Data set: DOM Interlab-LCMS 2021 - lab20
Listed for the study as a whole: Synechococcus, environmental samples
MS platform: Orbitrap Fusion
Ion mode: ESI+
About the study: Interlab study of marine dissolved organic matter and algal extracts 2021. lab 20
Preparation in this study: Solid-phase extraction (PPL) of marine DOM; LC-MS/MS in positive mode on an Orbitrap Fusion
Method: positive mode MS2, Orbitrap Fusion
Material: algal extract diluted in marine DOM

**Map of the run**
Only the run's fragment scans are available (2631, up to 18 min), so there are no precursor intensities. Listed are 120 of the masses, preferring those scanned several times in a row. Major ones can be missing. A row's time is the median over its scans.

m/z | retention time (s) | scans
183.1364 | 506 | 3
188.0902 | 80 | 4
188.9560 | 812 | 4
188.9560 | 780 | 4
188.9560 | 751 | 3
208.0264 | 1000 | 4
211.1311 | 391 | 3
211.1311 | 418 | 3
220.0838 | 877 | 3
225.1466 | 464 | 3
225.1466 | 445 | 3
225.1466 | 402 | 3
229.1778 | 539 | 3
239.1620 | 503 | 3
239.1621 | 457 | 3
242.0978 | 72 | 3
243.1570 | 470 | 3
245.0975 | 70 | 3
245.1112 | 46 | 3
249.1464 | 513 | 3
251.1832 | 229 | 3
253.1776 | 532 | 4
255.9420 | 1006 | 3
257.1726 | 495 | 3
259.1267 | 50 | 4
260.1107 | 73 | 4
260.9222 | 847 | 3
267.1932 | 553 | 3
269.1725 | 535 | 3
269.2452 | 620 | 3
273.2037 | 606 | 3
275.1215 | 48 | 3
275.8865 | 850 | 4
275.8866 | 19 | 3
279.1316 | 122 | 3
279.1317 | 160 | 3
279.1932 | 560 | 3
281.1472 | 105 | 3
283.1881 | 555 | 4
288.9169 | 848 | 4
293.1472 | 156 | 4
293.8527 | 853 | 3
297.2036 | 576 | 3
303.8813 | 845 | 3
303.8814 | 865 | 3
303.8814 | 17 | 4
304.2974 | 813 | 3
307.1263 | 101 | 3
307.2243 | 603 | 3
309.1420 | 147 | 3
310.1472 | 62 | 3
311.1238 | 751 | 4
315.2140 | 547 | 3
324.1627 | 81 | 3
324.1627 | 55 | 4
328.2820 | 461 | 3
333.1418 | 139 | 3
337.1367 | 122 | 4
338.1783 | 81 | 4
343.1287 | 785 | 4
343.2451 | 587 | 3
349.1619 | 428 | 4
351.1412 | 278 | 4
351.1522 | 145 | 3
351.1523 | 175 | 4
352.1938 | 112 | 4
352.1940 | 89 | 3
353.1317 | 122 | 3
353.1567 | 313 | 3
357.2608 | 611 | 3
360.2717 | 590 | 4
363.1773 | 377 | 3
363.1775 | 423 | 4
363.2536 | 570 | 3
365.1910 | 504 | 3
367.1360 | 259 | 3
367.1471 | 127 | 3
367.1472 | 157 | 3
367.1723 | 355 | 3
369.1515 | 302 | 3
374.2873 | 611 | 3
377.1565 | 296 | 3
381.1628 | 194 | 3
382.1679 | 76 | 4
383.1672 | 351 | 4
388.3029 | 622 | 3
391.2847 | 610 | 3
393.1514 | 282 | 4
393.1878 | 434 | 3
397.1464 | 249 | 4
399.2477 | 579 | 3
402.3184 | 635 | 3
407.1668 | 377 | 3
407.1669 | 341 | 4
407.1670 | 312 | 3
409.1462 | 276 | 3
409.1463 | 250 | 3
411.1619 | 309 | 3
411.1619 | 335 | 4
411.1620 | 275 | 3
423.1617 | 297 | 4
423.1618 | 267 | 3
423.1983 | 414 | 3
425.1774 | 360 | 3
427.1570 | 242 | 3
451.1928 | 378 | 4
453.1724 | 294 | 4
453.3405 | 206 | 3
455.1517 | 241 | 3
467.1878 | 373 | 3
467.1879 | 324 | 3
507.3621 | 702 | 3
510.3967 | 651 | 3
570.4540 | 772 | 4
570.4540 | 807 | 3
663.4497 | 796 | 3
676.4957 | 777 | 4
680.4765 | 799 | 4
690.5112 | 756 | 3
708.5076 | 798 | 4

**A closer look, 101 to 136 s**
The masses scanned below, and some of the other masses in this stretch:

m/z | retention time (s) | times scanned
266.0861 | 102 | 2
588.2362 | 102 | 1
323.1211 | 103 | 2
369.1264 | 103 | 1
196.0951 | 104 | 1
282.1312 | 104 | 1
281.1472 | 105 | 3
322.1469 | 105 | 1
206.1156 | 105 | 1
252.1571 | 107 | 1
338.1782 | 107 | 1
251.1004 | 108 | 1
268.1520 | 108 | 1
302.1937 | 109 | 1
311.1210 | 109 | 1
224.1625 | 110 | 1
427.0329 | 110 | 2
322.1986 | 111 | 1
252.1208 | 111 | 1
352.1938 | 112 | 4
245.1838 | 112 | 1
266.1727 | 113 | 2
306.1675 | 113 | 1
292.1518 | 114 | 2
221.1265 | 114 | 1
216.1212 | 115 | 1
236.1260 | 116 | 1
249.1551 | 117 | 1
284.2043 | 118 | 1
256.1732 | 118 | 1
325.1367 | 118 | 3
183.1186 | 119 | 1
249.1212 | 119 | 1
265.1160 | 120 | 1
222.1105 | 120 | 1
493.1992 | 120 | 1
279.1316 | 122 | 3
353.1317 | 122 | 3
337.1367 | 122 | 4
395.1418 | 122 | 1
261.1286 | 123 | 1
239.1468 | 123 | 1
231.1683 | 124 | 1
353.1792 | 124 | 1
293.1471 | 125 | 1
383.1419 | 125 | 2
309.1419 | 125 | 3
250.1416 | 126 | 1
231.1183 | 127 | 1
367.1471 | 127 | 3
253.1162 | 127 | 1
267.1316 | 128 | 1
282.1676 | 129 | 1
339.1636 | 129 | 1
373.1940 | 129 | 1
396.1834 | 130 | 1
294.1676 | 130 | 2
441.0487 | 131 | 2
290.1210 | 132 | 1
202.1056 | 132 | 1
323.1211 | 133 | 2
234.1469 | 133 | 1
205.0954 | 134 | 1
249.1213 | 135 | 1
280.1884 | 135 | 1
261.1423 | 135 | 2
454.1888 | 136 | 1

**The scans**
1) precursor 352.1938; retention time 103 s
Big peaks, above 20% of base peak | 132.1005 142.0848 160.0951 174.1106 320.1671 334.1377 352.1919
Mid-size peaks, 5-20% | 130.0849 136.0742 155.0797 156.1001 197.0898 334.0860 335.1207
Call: Tentative composition C15H30NO8+. (p = 0.52).
Annotated peaks: 352.1919: C15H30NO8+ (precursor); 320.1671: C14H26NO7+; 174.1106: C8H16NO3+; 160.0951: C7H14NO3+; 156.1001: C8H14NO2+; 142.0848: C7H12NO2+; 136.0742: C8H10NO+; 132.1005: C6H14NO2+; 130.0849: C6H12NO2+

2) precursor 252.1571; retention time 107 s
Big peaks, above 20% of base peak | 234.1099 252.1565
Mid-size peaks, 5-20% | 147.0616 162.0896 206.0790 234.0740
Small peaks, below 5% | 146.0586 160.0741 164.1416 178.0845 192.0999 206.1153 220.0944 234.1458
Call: Tentative composition C14H22NO3+.

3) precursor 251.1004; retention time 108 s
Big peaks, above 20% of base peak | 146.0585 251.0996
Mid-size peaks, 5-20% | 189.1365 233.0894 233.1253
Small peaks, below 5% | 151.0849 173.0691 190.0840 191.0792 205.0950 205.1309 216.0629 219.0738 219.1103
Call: Composition C12H15N2O4+; not identified further. (p = 1.00).
Annotated peaks: 251.0996: C12H15N2O4+ (precursor); 233.0894: C12H13N2O3+; 191.0792: C10H11N2O2+; 146.0585: C9H8NO+

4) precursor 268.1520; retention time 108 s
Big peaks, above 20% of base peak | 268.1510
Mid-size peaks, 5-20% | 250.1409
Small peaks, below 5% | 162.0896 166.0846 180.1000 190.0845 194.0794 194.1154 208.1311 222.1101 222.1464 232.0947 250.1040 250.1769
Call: Composition C14H22NO4+; not identified further. (p = 1.00).
Annotated peaks: 268.1510: C14H22NO4+ (precursor); 250.1409: C14H20NO3+; 222.1464: C13H20NO2+; 222.1101: C12H16NO3+; 208.1311: C12H18NO2+; 194.1154: C11H16NO2+; 194.0794: C10H12NO3+; 190.0845: C11H12NO2+; 180.1000: C10H14NO2+; 166.0846: C9H12NO2+; 162.0896: C10H12NO+
Candidates for C14H21NO4 [M+H]+, with the chance of each: 3,5-diethoxycarbonyl-1,4-dihydrocollidine, CCOC(=O)C1=C(C)NC(C)=C(C(=O)OCC)C1C, p=0.12; CC(C)CC(NCCc1ccc(O)c(O)c1)C(=O)O, p=0.05; none of these, p=0.83

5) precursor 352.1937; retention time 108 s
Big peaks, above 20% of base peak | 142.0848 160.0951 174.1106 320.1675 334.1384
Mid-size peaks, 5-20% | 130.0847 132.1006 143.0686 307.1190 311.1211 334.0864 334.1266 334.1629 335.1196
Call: C15H30NO8+; most likely C15H29NO8 as [M+H]+. No structure assigned. (p = 0.74).
Annotated peaks: 320.1675: C14H26NO7+; 174.1106: C8H16NO3+; 160.0951: C7H14NO3+; 143.0686: C7H11O3+; 142.0848: C7H12NO2+; 132.1006: C6H14NO2+; 130.0847: C6H12NO2+
Candidates for C15H29NO8 [M+H]+, with the chance of each: COC1OC(CO)C(OC2OC(CO)C(C)C(O)C2N)C(O)C1C, p=0.11; none of these, p=0.89

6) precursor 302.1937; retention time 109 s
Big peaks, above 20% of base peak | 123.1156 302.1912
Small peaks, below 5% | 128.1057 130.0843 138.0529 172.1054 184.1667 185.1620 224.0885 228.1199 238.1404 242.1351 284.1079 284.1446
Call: By mass alone: 128.1057 C7H14NO+, 123.1156 C9H15+. Candidate ion formulas, none certain: C15H28NO5+ 0.27. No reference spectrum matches.

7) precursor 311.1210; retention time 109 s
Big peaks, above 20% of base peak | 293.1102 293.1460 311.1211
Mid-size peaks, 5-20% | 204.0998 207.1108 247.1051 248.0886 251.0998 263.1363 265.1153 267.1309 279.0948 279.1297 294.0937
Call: C14H19N2O6+; most likely C14H18N2O6 as [M+H]+. No structure assigned. (p = 0.73).
Annotated peaks: 311.1211: C14H19N2O6+ (precursor); 294.0937: C14H16NO6+; 293.1102: C14H17N2O5+; 279.0948: C13H15N2O5+; 267.1309: C13H19N2O4+; 265.1153: C13H17N2O4+; 251.0998: C12H15N2O4+; 248.0886: C13H14NO4+; 247.1051: C13H15N2O3+; 207.1108: C11H15N2O2+; 204.0998: C12H14NO2+

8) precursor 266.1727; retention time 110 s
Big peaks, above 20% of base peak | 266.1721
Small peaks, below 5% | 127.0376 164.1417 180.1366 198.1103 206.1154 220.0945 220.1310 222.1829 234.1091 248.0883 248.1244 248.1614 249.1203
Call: Tentative composition C15H24NO3+. (p = 0.88).
Annotated peaks: 266.1721: C15H24NO3+ (precursor); 248.1614: C15H22NO2+; 222.1829: C14H24NO+; 220.1310: C13H18NO2+; 206.1154: C12H16NO2+; 198.1103: C10H16NO3+; 180.1366: C11H18NO+; 164.1417: C11H18N+; 127.0376: C6H7O3+

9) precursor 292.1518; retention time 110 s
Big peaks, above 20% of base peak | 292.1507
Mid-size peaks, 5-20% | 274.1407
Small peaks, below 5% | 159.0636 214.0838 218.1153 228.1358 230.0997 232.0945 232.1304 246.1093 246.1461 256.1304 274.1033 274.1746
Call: C16H22NO4+; most likely C16H21NO4 as [M+H]+. No structure assigned. (p = 0.71).
Annotated peaks: 292.1507: C16H22NO4+ (precursor); 274.1407: C16H20NO3+; 256.1304: C16H18NO2+; 246.1461: C15H20NO2+; 246.1093: C14H16NO3+; 232.1304: C14H18NO2+; 232.0945: C13H14NO3+; 228.1358: C15H18NO+; 218.1153: C13H16NO2+; 214.0838: C13H12NO2+; 159.0636: C7H11O4+
Candidates for C16H21NO4 [M+H]+, with the chance of each: O=C1CC2CC3C(=O)C4(O)N5CCCC13C4(C2)C(O)CC5, p=0.08; O=C1C=C2C(O)(CCCN3CCC4=CCC(O)CC423)CO1, p=0.04; none of these, p=0.88

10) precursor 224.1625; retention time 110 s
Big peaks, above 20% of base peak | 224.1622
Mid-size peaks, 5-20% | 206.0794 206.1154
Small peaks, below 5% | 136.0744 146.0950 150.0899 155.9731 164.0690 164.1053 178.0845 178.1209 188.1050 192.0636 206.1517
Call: Tentative composition C13H22NO2+.

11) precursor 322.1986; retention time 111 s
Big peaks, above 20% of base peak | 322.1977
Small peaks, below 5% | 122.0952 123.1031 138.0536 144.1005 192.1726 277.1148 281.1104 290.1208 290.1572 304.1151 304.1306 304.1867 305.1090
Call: Tentative composition C18H28NO4+. (p = 0.69).
Annotated peaks: 322.1977: C18H28NO4+ (precursor); 304.1867: C18H26NO3+; 192.1726: C13H22N+; 144.1005: C7H14NO2+; 138.0536: C7H8NO2+; 122.0952: C8H12N+

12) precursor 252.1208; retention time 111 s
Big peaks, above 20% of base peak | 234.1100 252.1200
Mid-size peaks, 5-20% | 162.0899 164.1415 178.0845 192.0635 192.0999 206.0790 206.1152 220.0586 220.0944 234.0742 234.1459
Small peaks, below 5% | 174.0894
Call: C13H18NO4+; most likely C13H17NO4 as [M+H]+. No structure assigned. (p = 0.90).
Annotated peaks: 252.1200: C13H18NO4+ (precursor); 234.1100: C13H16NO3+; 220.0944: C12H14NO3+; 206.1152: C12H16NO2+; 206.0790: C11H12NO3+; 192.0999: C11H14NO2+; 192.0635: C10H10NO3+; 178.0845: C10H12NO2+; 174.0894: C11H12NO+; 164.1415: C11H18N+; 162.0899: C10H12NO+

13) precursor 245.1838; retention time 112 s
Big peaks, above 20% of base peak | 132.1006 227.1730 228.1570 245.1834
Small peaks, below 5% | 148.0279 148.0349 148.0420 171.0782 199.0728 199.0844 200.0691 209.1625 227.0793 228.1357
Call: Composition C12H25N2O3+; not identified further. A better scan would help confirm this. (p = 0.95).
Annotated peaks: 245.1834: C12H25N2O3+ (precursor); 228.1570: C12H22NO3+; 227.1730: C12H23N2O2+; 132.1006: C6H14NO2+

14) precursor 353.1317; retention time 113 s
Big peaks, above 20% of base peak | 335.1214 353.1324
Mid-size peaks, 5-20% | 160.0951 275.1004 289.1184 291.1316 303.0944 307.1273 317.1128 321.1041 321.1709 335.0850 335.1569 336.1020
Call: Tentative composition C16H21N2O7+. A better scan would help confirm this. (p = 0.80).
Annotated peaks: 353.1324: C16H21N2O7+ (precursor); 335.1214: C16H19N2O6+; 321.1041: C15H17N2O6+; 303.0944: C15H15N2O5+; 291.1316: C15H19N2O4+; 275.1004: C14H15N2O4+; 160.0951: C7H14NO3+

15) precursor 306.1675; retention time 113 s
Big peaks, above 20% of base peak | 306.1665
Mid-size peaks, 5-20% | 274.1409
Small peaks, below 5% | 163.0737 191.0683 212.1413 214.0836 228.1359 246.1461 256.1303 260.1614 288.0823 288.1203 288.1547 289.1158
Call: [M+H]+ of C17H23NO4; best candidate, uncertain: COC1CC=C2CCN3CCCC4(O)COC(=O)C=C4C23C1. (p = 0.67).
Annotated peaks: 306.1665: C17H24NO4+ (precursor); 274.1409: C16H20NO3+; 260.1614: C16H22NO2+; 256.1303: C16H18NO2+; 246.1461: C15H20NO2+; 228.1359: C15H18NO+; 212.1413: C15H18N+; 191.0683: C11H11O3+; 163.0737: C10H11O2+
Candidates for C17H23NO4 [M+H]+, with the chance of each: COC1CC=C2CCN3CCCC4(O)COC(=O)C=C4C23C1, p=0.67; none of these, p=0.33

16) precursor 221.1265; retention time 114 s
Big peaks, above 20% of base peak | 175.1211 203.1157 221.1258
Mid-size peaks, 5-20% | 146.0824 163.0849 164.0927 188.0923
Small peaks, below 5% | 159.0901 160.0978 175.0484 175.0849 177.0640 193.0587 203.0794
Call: Composition C12H17N2O2+; not identified further. (p = 1.00).
Annotated peaks: 221.1258: C12H17N2O2+ (precursor); 203.1157: C12H15N2O+; 188.0923: C11H12N2O+•; 177.0640: C9H9N2O2+; 175.1211: C11H15N2+; 175.0849: C10H11N2O+; 164.0927: C9H12N2O+•; 163.0849: C9H11N2O+; 160.0978: C10H12N2+•; 159.0901: C10H11N2+; 146.0824: C9H10N2+•

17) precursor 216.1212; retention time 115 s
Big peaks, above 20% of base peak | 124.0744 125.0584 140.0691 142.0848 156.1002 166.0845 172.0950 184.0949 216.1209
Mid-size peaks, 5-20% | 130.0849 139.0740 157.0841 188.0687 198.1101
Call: C10H18NO4+; most likely C10H17NO4 as [M+H]+. No structure assigned. (p = 0.92).
Annotated peaks: 216.1209: C10H18NO4+ (precursor); 198.1101: C10H16NO3+; 184.0949: C9H14NO3+; 172.0950: C8H14NO3+; 166.0845: C9H12NO2+; 157.0841: C8H13O3+; 156.1002: C8H14NO2+; 142.0848: C7H12NO2+; 140.0691: C7H10NO2+; 139.0740: C8H11O2+; 130.0849: C6H12NO2+; 125.0584: C7H9O2+; 124.0744: C7H10NO+

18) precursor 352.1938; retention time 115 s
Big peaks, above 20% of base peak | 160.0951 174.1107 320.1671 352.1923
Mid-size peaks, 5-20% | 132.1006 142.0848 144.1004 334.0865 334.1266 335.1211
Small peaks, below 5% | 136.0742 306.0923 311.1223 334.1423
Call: C15H30NO8+; most likely C15H29NO8 as [M+H]+. No structure assigned. (p = 0.76).
Annotated peaks: 352.1923: C15H30NO8+ (precursor); 320.1671: C14H26NO7+; 174.1107: C8H16NO3+; 160.0951: C7H14NO3+; 144.1004: C7H14NO2+; 142.0848: C7H12NO2+; 136.0742: C8H10NO+; 132.1006: C6H14NO2+
Candidates for C15H29NO8 [M+H]+, with the chance of each: COC1OC(CO)C(OC2OC(CO)C(C)C(O)C2N)C(O)C1C, p=0.11; none of these, p=0.89

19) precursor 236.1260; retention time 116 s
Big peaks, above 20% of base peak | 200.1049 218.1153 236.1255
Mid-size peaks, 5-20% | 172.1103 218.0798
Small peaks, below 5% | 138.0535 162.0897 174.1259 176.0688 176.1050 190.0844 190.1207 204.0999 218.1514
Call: C13H18NO3+; most likely C13H17NO3 as [M+H]+. No structure assigned. (p = 0.89).
Annotated peaks: 236.1255: C13H18NO3+ (precursor); 218.1153: C13H16NO2+; 204.0999: C12H14NO2+; 200.1049: C13H14NO+; 190.1207: C12H16NO+; 190.0844: C11H12NO2+; 176.1050: C11H14NO+; 176.0688: C10H10NO2+; 174.1259: C12H16N+; 172.1103: C12H14N+; 162.0897: C10H12NO+; 138.0535: C7H8NO2+
Candidates for C13H17NO3 [M+H]+, with the chance of each: Virosine B, O=C1C=C2CC3C(O)CC2(O1)C1CCCCN31, p=0.08; O=C1C=C2CC(O)C3CC2(O1)C1CCCCN31, p=0.04; none of these, p=0.88

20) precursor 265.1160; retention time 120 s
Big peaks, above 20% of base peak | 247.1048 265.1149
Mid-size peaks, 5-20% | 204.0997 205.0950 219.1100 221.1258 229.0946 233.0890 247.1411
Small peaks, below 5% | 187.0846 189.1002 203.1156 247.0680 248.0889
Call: Composition C13H17N2O4+; not identified further. (p = 0.99).
Annotated peaks: 265.1149: C13H17N2O4+ (precursor); 248.0889: C13H14NO4+; 247.1048: C13H15N2O3+; 233.0890: C12H13N2O3+; 229.0946: C13H13N2O2+; 221.1258: C12H17N2O2+; 219.1100: C12H15N2O2+; 205.0950: C11H13N2O2+; 204.0997: C12H14NO2+; 203.1156: C12H15N2O+; 189.1002: C11H13N2O+; 187.0846: C11H11N2O+

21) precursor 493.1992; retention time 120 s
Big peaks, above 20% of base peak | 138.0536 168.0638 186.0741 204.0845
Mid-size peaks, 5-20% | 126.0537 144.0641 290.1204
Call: C20H33N2O12+; most likely C20H32N2O12 as [M+H]+. No structure assigned. (p = 0.93). Likely class: Organooxygen compounds.
Annotated peaks: 290.1204: C12H20NO7+; 204.0845: C8H14NO5+; 186.0741: C8H12NO4+; 168.0638: C8H10NO3+; 144.0641: C6H10NO3+; 138.0536: C7H8NO2+; 126.0537: C6H8NO2+

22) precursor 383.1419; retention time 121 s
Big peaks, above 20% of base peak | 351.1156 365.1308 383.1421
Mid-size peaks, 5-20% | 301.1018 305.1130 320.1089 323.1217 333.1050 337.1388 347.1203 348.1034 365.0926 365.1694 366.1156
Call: Tentative composition C17H23N2O8+. (p = 0.66).
Annotated peaks: 383.1421: C17H23N2O8+ (precursor); 366.1156: C17H20NO8+; 365.1308: C17H21N2O7+; 351.1156: C16H19N2O7+; 348.1034: C17H18NO7+; 347.1203: C17H19N2O6+; 333.1050: C16H17N2O6+; 320.1089: C16H18NO6+

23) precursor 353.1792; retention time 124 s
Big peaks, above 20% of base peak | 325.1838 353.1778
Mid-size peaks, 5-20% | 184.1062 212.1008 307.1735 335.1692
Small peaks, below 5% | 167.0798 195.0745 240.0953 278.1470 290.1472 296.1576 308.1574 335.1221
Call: Composition C16H25N4O5+; not identified further. (p = 1.00).
Annotated peaks: 353.1778: C16H25N4O5+ (precursor); 325.1838: C15H25N4O4+; 308.1574: C15H22N3O4+; 307.1735: C15H23N4O3+; 296.1576: C14H22N3O4+; 290.1472: C15H20N3O3+; 240.0953: C10H14N3O4+; 212.1008: C9H14N3O3+; 195.0745: C9H11N2O3+; 184.1062: C8H14N3O2+; 167.0798: C8H11N2O2+

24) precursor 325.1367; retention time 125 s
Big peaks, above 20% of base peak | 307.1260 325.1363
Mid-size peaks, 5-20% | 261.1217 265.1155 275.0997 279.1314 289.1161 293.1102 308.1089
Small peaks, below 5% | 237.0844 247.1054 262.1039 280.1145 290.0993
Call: Composition C15H21N2O6+; not identified further. (p = 0.99).
Annotated peaks: 325.1363: C15H21N2O6+ (precursor); 308.1089: C15H18NO6+; 307.1260: C15H19N2O5+; 293.1102: C14H17N2O5+; 290.0993: C15H16NO5+; 289.1161: C15H17N2O4+; 280.1145: C14H18NO5+; 279.1314: C14H19N2O4+; 275.0997: C14H15N2O4+; 265.1155: C13H17N2O4+; 262.1039: C14H16NO4+; 261.1217: C14H17N2O3+; 247.1054: C13H15N2O3+; 237.0844: C11H13N2O4+

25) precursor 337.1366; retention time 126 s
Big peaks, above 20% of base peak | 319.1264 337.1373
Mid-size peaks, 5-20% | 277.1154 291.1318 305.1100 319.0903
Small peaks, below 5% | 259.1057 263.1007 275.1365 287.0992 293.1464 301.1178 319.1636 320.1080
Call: Composition C16H21N2O6+; not identified further. (p = 0.99).
Annotated peaks: 337.1373: C16H21N2O6+ (precursor); 319.1264: C16H19N2O5+; 305.1100: C15H17N2O5+; 293.1464: C15H21N2O4+; 291.1318: C15H19N2O4+; 287.0992: C15H15N2O4+; 277.1154: C14H17N2O4+; 275.1365: C15H19N2O3+; 263.1007: C13H15N2O4+; 259.1057: C14H15N2O3+

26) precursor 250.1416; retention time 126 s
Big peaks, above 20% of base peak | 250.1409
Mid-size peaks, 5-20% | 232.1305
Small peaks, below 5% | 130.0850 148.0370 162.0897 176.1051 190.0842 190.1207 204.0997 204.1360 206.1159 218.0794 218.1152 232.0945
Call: Composition C14H20NO3+; not identified further. (p = 0.99).
Annotated peaks: 250.1409: C14H20NO3+ (precursor); 232.1305: C14H18NO2+; 218.1152: C13H16NO2+; 206.1159: C12H16NO2+; 204.1360: C13H18NO+; 204.0997: C12H14NO2+; 190.1207: C12H16NO+; 190.0842: C11H12NO2+; 176.1051: C11H14NO+; 162.0897: C10H12NO+; 148.0370: C8H6NO2+; 130.0850: C6H12NO2+

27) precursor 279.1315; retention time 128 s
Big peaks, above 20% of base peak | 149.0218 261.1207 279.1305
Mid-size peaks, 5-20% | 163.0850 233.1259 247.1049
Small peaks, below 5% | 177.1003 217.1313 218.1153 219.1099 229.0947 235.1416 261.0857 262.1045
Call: Composition C14H19N2O4+; not identified further. (p = 0.95).
Annotated peaks: 279.1305: C14H19N2O4+ (precursor); 262.1045: C14H16NO4+; 261.1207: C14H17N2O3+; 247.1049: C13H15N2O3+; 235.1416: C13H19N2O2+; 233.1259: C13H17N2O2+; 229.0947: C13H13N2O2+; 219.1099: C12H15N2O2+; 218.1153: C13H16NO2+; 217.1313: C13H17N2O+; 177.1003: C10H13N2O+; 163.0850: C9H11N2O+; 149.0218: C8H5O3+

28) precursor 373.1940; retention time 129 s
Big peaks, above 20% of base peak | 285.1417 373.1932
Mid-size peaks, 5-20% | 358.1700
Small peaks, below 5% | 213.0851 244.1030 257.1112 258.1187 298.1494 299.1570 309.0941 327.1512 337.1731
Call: C17H29N2O7+; most likely C17H28N2O7 as [M+H]+. No structure assigned. (p = 0.94). Likely class: Carboxylic acids and derivatives.
Annotated peaks: 373.1932: C17H29N2O7+ (precursor); 358.1700: C16H26N2O7+•; 327.1512: C15H23N2O6+; 299.1570: C14H23N2O5+; 285.1417: C13H21N2O5+

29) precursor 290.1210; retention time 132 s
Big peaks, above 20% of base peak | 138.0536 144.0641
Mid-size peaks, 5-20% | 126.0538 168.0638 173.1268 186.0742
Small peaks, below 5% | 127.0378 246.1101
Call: Composition C12H20NO7+; not identified further. (p = 1.00). Likely class: Organooxygen compounds.
Annotated peaks: 186.0742: C8H12NO4+; 168.0638: C8H10NO3+; 144.0641: C6H10NO3+; 138.0536: C7H8NO2+; 126.0538: C6H8NO2+

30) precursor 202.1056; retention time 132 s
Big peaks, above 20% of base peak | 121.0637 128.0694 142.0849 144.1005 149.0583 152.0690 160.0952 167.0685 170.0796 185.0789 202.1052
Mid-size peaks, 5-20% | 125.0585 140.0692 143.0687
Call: Composition C9H16NO4+; not identified further. (p = 0.99).
Annotated peaks: 202.1052: C9H16NO4+ (precursor); 185.0789: C9H13O4+; 170.0796: C8H12NO3+; 167.0685: C9H11O3+; 160.0952: C7H14NO3+; 152.0690: C8H10NO2+; 149.0583: C9H9O2+; 144.1005: C7H14NO2+; 143.0687: C7H11O3+; 142.0849: C7H12NO2+; 140.0692: C7H10NO2+; 128.0694: C6H10NO2+; 125.0585: C7H9O2+; 121.0637: C8H9O+

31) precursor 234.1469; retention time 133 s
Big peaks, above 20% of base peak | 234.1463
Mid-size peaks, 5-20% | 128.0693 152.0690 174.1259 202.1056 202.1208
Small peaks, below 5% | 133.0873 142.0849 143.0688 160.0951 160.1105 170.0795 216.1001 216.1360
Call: Composition C14H20NO2+; not identified further. (p = 0.99).
Annotated peaks: 234.1463: C14H20NO2+ (precursor); 216.1360: C14H18NO+; 202.1208: C13H16NO+; 174.1259: C12H16N+; 160.1105: C11H14N+; 152.0690: C8H10NO2+; 142.0849: C7H12NO2+; 128.0693: C6H10NO2+

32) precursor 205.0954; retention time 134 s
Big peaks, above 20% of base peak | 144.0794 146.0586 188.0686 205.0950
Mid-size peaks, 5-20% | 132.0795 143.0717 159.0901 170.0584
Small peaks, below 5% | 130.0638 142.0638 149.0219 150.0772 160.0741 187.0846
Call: C11H12N2O2, seen as [M+H]+. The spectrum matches Tryptophan, NC(Cc1c[nH]c2ccccc12)C(=O)O (MSI level 2). The spectrum does not separate it from O=C(O)CNCc1c[nH]c2ccccc12. Compound class: Organoheterocyclic compounds / Indoles and derivatives.
Annotated peaks: 205.0950: C11H13N2O2+ (precursor); 188.0686: C11H10NO2+; 170.0584: C11H8NO+; 160.0741: C10H10NO+; 159.0901: C10H11N2+; 146.0586: C9H8NO+; 144.0794: C10H10N+; 142.0638: C10H8N+; 132.0795: C9H10N+; 130.0638: C9H8N+

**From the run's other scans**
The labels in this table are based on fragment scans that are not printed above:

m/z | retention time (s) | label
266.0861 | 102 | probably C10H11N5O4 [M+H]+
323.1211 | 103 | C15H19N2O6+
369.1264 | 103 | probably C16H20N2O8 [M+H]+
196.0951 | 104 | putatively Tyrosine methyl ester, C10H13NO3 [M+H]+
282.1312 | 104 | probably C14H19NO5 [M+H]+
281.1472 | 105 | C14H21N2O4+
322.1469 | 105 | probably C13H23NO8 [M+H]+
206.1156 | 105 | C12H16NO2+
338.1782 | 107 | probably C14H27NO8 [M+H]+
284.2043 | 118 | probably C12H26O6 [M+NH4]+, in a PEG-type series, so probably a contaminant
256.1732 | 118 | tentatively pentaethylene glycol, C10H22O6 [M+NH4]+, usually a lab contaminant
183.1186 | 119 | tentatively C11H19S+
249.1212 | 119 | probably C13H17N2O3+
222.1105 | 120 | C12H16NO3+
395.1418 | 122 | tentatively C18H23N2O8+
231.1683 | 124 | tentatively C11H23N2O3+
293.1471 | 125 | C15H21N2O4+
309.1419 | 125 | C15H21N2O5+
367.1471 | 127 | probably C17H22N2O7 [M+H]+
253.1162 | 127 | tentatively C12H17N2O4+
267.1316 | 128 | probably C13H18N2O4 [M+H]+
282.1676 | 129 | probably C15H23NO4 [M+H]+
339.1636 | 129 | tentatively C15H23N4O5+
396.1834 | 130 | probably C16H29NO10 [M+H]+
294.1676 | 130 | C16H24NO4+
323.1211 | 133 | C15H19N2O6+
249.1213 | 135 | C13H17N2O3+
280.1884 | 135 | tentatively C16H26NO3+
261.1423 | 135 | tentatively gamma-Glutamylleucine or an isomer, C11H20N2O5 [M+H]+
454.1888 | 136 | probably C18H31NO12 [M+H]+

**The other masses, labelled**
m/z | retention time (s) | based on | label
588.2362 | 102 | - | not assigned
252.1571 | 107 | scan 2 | tentatively C14H22NO3+
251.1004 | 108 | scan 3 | C12H15N2O4+
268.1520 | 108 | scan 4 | C14H22NO4+
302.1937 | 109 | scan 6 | not assigned
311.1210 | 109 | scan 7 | probably C14H18N2O6 [M+H]+
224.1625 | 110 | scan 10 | tentatively C13H22NO2+
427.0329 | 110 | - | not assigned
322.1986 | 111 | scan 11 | tentatively C18H28NO4+
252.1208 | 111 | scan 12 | probably C13H17NO4 [M+H]+
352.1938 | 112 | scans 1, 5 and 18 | probably C15H29NO8 [M+H]+
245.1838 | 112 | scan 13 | probably C12H25N2O3+
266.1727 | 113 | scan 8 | tentatively C15H24NO3+
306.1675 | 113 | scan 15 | tentatively COC1CC=C2CCN3CCCC4(O)COC(=O)C=C4C23C1, C17H23NO4 [M+H]+
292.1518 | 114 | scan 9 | probably C16H21NO4 [M+H]+
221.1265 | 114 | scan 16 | C12H17N2O2+
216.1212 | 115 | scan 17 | probably C10H17NO4 [M+H]+
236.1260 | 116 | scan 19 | probably C13H17NO3 [M+H]+
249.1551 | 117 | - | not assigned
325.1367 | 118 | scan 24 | C15H21N2O6+
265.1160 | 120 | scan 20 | C13H17N2O4+
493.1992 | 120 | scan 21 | probably C20H32N2O12 [M+H]+
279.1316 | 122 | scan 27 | C14H19N2O4+
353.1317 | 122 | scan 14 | tentatively C16H21N2O7+
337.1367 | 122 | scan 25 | C16H21N2O6+
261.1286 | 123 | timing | probably [M+Na]+ of the molecule that gives 256.1732 (tentatively pentaethylene glycol), usually a lab contaminant
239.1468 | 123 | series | likely an ethoxylated polymer, one of a series with steps of C2H4O
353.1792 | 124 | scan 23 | C16H25N4O5+
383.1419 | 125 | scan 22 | tentatively C17H23N2O8+
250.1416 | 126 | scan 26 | C14H20NO3+
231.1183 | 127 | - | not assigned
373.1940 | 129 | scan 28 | probably C17H28N2O7 [M+H]+
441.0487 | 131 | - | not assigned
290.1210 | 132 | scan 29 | C12H20NO7+
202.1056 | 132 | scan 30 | C9H16NO4+
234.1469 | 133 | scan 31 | C14H20NO2+
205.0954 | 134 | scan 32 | putatively Tryptophan or an isomer, C11H12N2O2 [M+H]+

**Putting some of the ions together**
- At 118 s, 2 masses probably come from one molecule, tentatively pentaethylene glycol (C10H22O6), usually a lab contaminant: 256.1732 [M+NH4]+ and 261.1286 [M+Na]+.